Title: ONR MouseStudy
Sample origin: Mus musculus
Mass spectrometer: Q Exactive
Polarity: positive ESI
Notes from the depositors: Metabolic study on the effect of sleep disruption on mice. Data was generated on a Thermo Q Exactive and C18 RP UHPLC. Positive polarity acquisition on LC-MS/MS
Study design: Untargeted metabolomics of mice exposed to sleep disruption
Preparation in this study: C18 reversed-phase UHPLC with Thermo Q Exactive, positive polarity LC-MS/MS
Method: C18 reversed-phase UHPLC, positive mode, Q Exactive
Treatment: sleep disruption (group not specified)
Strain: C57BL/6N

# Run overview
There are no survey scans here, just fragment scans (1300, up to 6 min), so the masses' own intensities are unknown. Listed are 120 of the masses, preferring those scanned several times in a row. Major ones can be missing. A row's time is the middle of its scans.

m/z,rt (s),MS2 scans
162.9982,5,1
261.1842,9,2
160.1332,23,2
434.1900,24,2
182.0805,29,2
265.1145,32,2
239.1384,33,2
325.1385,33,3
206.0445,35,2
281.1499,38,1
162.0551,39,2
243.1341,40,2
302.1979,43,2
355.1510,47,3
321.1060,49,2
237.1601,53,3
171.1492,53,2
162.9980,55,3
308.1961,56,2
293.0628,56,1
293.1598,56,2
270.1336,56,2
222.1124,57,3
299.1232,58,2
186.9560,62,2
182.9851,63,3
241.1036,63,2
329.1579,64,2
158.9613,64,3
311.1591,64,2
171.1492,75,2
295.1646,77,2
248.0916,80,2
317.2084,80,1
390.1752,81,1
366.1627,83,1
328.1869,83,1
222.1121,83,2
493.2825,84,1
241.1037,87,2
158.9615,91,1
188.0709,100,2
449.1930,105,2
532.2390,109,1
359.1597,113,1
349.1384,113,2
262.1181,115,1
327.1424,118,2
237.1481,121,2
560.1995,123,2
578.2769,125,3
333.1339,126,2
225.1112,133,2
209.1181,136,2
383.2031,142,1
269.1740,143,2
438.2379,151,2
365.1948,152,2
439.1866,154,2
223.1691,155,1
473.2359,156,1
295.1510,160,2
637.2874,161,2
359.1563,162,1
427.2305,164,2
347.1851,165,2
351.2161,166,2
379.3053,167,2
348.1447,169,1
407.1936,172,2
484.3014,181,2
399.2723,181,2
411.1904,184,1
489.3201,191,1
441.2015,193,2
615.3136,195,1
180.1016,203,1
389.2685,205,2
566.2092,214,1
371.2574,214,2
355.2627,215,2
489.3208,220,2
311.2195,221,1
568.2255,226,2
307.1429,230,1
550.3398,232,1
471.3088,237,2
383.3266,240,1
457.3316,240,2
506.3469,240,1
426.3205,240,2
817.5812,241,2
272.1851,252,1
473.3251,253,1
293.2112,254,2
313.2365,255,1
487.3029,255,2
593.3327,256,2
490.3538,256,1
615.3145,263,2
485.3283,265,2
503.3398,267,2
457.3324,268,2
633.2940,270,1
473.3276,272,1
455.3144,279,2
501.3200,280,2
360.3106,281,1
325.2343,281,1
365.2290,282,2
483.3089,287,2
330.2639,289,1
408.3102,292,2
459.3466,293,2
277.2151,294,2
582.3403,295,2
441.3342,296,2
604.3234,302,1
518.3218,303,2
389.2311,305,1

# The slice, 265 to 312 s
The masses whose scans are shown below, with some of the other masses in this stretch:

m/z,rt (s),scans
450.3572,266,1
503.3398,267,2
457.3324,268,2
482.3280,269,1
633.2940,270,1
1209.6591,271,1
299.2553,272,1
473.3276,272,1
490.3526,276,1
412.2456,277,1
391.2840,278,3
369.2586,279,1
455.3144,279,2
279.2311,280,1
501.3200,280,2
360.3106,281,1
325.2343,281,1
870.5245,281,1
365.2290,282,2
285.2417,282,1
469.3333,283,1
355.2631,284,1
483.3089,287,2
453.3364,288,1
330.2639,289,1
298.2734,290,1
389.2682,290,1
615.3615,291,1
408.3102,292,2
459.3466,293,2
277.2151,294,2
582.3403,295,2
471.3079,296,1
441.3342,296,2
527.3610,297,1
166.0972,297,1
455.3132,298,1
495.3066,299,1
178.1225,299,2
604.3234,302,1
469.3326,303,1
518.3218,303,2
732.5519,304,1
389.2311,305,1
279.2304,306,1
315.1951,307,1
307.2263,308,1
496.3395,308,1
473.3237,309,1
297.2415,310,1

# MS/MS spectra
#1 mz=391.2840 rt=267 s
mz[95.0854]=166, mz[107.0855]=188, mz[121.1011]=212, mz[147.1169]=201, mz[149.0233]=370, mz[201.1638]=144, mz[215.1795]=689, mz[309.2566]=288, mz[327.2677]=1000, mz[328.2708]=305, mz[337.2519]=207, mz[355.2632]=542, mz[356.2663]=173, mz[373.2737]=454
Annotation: [M+H]+ of 12-Ketolithocholic acid (C24H38O4); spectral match. CC(CCC(=O)O)C1CCC2C3CCC4CC(O)CCC4(C)C3CC(=O)C12C

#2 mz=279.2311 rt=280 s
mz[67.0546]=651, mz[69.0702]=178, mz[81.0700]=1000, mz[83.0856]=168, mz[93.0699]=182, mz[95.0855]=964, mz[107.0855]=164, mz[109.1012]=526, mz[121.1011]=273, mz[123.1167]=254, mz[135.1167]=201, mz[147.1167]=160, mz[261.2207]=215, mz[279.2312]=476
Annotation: Ion formula C18H31O2+; adduct and structure open. Class: Fatty Acyls.

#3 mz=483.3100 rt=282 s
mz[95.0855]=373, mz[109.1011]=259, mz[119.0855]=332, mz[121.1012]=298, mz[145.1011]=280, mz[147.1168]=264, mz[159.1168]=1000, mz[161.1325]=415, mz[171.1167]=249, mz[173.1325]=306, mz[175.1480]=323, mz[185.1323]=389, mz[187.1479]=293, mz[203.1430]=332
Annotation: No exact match. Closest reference: Arjungenin, CC1(C)CCC2(C(=O)O)CCC3(C)C(=CCC4C5(C)CC(O)C(O)C(C)(CO)C5CCC43C)C2C1O ([M+H-H2O]+ 487.3418), shifted by -4.0313 (-H4). That gives C30H43O5+. The formula is firmer than the structure.

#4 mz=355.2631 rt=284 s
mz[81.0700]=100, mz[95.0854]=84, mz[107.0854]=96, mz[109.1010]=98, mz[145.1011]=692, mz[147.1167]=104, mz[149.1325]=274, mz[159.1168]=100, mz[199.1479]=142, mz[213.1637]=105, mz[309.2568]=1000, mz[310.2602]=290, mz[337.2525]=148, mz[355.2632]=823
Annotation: Ion formula C24H35O2+; adduct and structure open. Class: Steroids and steroid derivatives.

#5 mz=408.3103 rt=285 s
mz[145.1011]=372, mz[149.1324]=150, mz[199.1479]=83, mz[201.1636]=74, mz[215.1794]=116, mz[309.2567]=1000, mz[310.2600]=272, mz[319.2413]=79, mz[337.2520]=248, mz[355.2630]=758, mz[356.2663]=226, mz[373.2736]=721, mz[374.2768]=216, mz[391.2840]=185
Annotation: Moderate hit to 12-Ketolithocholic acid, C12CC(=O)C3(C)C(C(C)CCC(=O)O)CCC3C1CCC1CC(O)CCC12C; C24H38O4 as [M+NH4]+. The formula is firmer than the structure.

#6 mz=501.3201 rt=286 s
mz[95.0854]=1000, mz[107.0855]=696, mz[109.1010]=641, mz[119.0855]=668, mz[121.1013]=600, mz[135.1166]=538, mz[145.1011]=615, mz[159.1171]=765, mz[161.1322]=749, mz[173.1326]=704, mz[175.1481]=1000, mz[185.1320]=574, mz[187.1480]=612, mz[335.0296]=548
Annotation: Ion formula C30H45O6+; adduct and structure open.

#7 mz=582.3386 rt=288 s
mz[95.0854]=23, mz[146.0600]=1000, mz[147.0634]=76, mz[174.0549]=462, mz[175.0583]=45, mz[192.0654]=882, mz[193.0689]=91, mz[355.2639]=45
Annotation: C34H48NO7+; most likely C34H47NO7 as [M+H]+. No structure assigned. Class: Steroids and steroid derivatives.
Candidates for C34H47NO7 [M+H]+, with the chance of each: 0.17 CC(CCC(=O)O)C1CCC2C3C(O)CC4CC(OC(=O)CC5C(=O)Nc6ccccc65)CCC4(C)C3CC(O)C12C (in silico); 0.83 none of these

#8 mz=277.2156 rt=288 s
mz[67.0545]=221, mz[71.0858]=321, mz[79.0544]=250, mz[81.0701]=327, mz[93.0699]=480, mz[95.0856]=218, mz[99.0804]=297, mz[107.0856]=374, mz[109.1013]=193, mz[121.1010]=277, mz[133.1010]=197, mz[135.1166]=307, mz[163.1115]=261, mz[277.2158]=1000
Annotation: Ion formula C18H29O2+; adduct and structure open.

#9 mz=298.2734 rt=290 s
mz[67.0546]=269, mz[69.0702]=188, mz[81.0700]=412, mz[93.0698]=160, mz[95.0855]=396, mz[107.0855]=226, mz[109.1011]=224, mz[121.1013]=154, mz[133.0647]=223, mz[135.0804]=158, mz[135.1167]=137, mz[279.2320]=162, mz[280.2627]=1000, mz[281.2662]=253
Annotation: Losses from the precursor: H2O to 280.2627. A weak lead: SPB 18:2;O2, C18H35NO2, [M+H]+.

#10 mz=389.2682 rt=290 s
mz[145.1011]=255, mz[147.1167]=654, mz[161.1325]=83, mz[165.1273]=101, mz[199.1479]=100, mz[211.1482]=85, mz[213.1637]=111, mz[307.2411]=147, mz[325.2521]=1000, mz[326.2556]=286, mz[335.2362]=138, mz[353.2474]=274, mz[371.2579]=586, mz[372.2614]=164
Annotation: Ion formula C24H37O4+; adduct and structure open.

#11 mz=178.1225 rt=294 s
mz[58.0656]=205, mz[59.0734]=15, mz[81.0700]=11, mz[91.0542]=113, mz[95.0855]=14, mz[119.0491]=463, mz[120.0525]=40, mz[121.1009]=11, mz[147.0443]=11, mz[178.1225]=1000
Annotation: Ion formula C11H16NO+; adduct and structure open. Class: Benzene and substituted derivatives.
Candidates for C11H16NO [M]+, with the chance of each: 0.34 (3-formylphenyl)methyl-trimethylazanium, C[N+](C)(C)Cc1cccc(C=O)c1; 0.27 (2-formylphenyl)methyl-trimethylazanium, C[N+](C)(C)Cc1ccccc1C=O; 0.16 trimethyl(phenacyl)azanium, C[N+](C)(C)CC(=O)c1ccccc1; 0.04 (4-formylphenyl)methyl-trimethylazanium, C[N+](C)(C)Cc1ccc(C=O)cc1; 0.19 none of these

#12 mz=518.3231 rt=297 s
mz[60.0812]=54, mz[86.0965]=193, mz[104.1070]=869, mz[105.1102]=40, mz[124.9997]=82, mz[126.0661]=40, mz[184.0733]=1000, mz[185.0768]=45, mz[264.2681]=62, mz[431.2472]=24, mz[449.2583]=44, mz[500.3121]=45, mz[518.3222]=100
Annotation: [M+H]+ of LPC 18:3, C26H48NO7P (rule-based lipid annotation). The chain is known only by its carbons and double bonds.

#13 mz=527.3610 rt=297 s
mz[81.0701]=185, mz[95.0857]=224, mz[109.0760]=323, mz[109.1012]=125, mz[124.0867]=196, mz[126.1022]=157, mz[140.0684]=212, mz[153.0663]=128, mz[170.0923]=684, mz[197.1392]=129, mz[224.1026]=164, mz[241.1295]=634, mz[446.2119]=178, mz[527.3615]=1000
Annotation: Fragments with one fitting formula: 126.1022 C6H12N3+, 124.0867 C6H10N3+, 109.0760 C6H9N2+, 95.0857 C7H11+, 81.0701 C6H9+. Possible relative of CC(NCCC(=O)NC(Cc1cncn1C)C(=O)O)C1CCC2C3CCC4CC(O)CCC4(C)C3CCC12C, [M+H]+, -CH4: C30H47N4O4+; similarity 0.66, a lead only.

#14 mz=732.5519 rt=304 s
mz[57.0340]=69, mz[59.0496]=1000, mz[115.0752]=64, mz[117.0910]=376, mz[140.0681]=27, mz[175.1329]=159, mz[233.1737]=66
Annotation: Fragments with one fitting formula: 59.0496 C3H7O+, 57.0340 C3H5O+. Ranked ion formulas (unconfirmed): C40H79NO8P+, score 0.82. Top candidate: [M+H]+ of C40H78NO8P.

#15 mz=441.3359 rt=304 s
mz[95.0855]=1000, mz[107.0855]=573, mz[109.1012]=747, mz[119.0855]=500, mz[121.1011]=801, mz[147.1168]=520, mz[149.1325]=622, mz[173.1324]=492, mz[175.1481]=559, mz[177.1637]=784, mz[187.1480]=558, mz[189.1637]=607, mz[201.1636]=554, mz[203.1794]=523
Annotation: Ion formula C29H45O3+; adduct and structure open.

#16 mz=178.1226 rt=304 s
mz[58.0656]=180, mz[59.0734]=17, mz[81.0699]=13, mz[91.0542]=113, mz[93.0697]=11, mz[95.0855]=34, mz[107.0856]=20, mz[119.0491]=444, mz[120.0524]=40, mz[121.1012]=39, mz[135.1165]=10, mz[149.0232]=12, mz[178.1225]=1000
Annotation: Ion formula C11H16NO+; adduct and structure open. Class: Benzene and substituted derivatives.
Candidates for C11H16NO [M]+, with the chance of each: 0.34 (3-formylphenyl)methyl-trimethylazanium, C[N+](C)(C)Cc1cccc(C=O)c1; 0.27 (2-formylphenyl)methyl-trimethylazanium, C[N+](C)(C)Cc1ccccc1C=O; 0.16 trimethyl(phenacyl)azanium, C[N+](C)(C)CC(=O)c1ccccc1; 0.04 (4-formylphenyl)methyl-trimethylazanium, C[N+](C)(C)Cc1ccc(C=O)cc1; 0.19 none of these

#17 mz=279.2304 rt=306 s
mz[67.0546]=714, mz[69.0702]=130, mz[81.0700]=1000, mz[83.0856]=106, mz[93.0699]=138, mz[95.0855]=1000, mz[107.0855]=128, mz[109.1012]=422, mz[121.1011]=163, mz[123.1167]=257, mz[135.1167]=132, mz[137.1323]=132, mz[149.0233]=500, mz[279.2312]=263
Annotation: Ion formula C18H31O2+; adduct and structure open.

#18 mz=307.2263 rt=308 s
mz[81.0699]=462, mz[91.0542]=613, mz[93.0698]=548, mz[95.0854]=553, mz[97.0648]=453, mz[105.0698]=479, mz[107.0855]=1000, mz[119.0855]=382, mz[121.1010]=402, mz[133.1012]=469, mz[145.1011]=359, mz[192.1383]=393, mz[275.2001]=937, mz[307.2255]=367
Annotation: Ion formula C19H31O3+; adduct and structure open.

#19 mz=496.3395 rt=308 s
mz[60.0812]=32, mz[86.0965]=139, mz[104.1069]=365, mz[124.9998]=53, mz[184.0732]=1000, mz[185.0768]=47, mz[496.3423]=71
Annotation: Lipid: LPC 16:0 (C24H50NO7P, [M+H]+).

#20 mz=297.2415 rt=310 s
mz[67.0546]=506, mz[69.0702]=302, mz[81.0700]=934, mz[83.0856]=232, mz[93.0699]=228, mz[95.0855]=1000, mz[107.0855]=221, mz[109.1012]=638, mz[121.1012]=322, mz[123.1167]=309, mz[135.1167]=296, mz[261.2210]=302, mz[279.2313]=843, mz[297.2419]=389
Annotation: Ion formula C18H33O3+; adduct and structure open.

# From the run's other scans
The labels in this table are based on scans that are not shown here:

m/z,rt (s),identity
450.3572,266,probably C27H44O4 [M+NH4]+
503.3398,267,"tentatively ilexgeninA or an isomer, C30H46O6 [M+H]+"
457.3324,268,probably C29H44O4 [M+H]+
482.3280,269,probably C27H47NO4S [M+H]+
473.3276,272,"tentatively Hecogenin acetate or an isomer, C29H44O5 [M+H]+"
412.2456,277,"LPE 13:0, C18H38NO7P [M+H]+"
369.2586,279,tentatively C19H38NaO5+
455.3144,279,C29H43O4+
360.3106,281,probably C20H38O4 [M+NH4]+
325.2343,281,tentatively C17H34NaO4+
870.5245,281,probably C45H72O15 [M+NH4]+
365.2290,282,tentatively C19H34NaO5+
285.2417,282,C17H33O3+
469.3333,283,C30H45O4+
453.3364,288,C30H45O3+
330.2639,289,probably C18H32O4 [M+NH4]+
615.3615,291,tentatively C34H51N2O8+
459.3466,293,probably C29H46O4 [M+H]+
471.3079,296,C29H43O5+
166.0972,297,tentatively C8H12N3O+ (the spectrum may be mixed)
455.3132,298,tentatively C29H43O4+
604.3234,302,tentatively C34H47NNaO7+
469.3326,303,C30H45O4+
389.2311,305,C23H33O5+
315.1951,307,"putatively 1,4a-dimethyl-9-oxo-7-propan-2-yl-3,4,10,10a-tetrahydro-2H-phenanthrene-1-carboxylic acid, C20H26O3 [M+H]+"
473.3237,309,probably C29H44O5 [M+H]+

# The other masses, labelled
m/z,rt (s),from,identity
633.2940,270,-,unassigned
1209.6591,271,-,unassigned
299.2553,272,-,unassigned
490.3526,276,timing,probably [M+NH4]+ of the molecule that gives 473.3276 (tentatively Hecogenin acetate or an isomer)
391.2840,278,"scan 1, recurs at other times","putatively 12-Ketolithocholic acid, C24H38O4 [M+H]+ (perhaps background, or a peak's tail)"
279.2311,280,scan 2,C18H31O2+
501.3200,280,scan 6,C30H45O6+
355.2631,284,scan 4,C24H35O2+
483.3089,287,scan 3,C30H43O5+
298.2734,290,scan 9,"tentatively SPB 18:2;O2, C18H35NO2 [M+H]+"
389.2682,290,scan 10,C24H37O4+
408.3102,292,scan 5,"tentatively 12-Ketolithocholic acid or an isomer, C24H38O4 [M+NH4]+"
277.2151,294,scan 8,C18H29O2+
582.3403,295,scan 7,probably C34H47NO7 [M+H]+
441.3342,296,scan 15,C29H45O3+
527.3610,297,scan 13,unassigned
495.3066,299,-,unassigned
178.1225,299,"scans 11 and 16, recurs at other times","C11H16NO+ (perhaps background, or a peak's tail)"
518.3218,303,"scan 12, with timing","LPC 18:3, C26H48NO7P [M+H]+, though it may just be [M+Na]+ of the molecule that gives 496.3395 (LPC 16:0)"
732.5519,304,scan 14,unassigned
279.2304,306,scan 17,C18H31O2+
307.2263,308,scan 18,C19H31O3+
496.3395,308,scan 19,"LPC 16:0, C24H50NO7P [M+H]+"
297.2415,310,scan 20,C18H33O3+

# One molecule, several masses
- At 272 s, 2 masses probably come from one molecule, tentatively Hecogenin acetate or an isomer (C29H44O5): 473.3276 [M+H]+ and 490.3526 [M+NH4]+.